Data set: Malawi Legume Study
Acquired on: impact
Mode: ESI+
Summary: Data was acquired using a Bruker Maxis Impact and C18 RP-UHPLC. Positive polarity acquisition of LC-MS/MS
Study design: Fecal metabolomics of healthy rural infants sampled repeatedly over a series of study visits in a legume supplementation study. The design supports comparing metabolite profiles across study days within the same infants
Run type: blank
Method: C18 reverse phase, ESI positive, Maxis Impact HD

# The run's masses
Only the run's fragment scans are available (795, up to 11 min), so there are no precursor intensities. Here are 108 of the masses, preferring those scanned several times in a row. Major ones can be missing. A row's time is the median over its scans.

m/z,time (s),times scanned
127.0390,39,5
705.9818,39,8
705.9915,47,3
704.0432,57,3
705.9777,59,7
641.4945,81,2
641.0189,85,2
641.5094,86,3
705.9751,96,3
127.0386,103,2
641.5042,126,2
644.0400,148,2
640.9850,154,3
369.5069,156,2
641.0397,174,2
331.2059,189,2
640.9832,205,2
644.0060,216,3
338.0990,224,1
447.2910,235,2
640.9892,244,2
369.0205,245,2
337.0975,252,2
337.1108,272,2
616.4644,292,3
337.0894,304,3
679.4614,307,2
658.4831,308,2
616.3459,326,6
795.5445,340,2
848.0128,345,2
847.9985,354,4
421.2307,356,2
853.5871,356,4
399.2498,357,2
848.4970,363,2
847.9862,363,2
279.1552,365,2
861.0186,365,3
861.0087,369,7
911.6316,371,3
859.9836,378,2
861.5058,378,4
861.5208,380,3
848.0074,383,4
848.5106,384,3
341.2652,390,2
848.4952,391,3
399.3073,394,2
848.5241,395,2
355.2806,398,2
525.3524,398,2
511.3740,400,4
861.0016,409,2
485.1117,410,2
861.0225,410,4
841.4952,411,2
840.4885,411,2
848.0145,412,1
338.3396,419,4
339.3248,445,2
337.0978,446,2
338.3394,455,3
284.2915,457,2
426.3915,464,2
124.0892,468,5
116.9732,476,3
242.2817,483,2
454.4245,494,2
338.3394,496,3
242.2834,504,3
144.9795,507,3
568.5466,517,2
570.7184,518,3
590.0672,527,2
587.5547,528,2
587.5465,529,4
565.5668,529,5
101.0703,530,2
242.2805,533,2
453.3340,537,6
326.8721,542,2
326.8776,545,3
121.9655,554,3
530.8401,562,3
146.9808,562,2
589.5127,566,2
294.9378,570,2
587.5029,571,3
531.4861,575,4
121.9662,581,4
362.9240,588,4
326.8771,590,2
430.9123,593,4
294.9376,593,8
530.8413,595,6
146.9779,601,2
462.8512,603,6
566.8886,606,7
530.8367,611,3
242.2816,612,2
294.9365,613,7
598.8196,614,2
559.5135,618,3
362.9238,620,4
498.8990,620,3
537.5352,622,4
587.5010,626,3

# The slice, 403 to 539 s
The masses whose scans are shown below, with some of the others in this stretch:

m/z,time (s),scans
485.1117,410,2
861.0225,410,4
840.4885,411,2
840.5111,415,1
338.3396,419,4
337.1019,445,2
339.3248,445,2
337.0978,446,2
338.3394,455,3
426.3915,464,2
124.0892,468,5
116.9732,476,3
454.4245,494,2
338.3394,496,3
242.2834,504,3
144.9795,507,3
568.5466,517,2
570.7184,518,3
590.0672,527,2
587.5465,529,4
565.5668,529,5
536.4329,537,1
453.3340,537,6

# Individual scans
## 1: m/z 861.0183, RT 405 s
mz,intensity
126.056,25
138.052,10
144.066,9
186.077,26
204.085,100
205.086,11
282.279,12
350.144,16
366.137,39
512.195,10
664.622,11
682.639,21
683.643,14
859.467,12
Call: Low-mass fragments fit 144.066 C6H10NO3+, 126.056 C6H8NO2+.

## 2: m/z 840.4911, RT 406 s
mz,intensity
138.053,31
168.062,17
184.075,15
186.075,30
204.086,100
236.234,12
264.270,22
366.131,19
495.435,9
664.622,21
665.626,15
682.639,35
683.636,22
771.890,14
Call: Best ion formula, uncertain: C47H70NO12+.
Assigned peaks: 184.075 C12H10NO+; 186.075 C8H12NO4+; 204.086 C8H14NO5+; 264.270 C18H34N+

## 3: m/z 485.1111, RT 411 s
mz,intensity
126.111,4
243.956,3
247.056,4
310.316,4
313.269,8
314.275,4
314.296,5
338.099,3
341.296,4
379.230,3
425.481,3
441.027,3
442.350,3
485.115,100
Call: Best ion formula, uncertain: C23H21F3N2NaO3S+. Another ion of the same compound would help confirm this.

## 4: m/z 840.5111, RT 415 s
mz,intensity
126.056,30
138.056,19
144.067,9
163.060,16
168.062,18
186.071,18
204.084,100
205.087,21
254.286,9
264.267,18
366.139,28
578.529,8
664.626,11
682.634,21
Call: Best ion formula, uncertain: C44H74NO14+.

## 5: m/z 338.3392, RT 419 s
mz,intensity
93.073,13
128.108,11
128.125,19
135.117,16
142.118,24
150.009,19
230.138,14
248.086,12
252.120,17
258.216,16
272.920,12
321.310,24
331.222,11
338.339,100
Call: Best ion formula, uncertain: C22H44NO+. This scan alone may not settle the call.

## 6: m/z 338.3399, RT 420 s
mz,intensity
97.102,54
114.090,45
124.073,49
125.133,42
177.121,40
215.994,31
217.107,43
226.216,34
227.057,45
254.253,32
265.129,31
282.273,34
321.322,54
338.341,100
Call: Best ion formula, uncertain: C22H44NO+. This scan alone may not settle the call.

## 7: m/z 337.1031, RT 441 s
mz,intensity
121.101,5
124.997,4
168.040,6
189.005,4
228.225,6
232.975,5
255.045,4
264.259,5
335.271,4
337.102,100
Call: Best ion formula, uncertain: C18H18NaO5+. Another ion of the same compound would help confirm this.

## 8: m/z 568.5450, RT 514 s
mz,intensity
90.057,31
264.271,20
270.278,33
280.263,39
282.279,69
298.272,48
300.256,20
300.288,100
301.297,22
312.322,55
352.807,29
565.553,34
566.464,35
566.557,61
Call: Unknown.

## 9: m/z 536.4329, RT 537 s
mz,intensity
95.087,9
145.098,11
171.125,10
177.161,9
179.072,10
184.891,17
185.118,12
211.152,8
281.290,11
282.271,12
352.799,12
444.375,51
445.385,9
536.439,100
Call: Low-mass fragments fit 95.087 C7H11+.

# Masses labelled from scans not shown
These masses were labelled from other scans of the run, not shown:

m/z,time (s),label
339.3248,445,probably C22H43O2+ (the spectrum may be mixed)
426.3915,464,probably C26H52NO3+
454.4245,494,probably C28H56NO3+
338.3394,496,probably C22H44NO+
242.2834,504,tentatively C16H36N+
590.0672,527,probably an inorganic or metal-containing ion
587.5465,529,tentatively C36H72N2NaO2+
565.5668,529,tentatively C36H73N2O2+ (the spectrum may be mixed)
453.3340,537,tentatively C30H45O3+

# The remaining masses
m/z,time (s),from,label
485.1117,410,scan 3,tentatively C23H21F3N2NaO3S+
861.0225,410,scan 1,unassigned
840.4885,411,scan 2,tentatively C47H70NO12+
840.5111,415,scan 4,tentatively C44H74NO14+
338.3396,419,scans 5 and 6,tentatively C22H44NO+
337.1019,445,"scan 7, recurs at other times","tentatively C18H18NaO5+ (perhaps background, or a peak's tail)"
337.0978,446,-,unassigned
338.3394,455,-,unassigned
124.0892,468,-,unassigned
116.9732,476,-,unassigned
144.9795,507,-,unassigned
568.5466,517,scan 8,unassigned
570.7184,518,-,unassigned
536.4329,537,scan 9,unassigned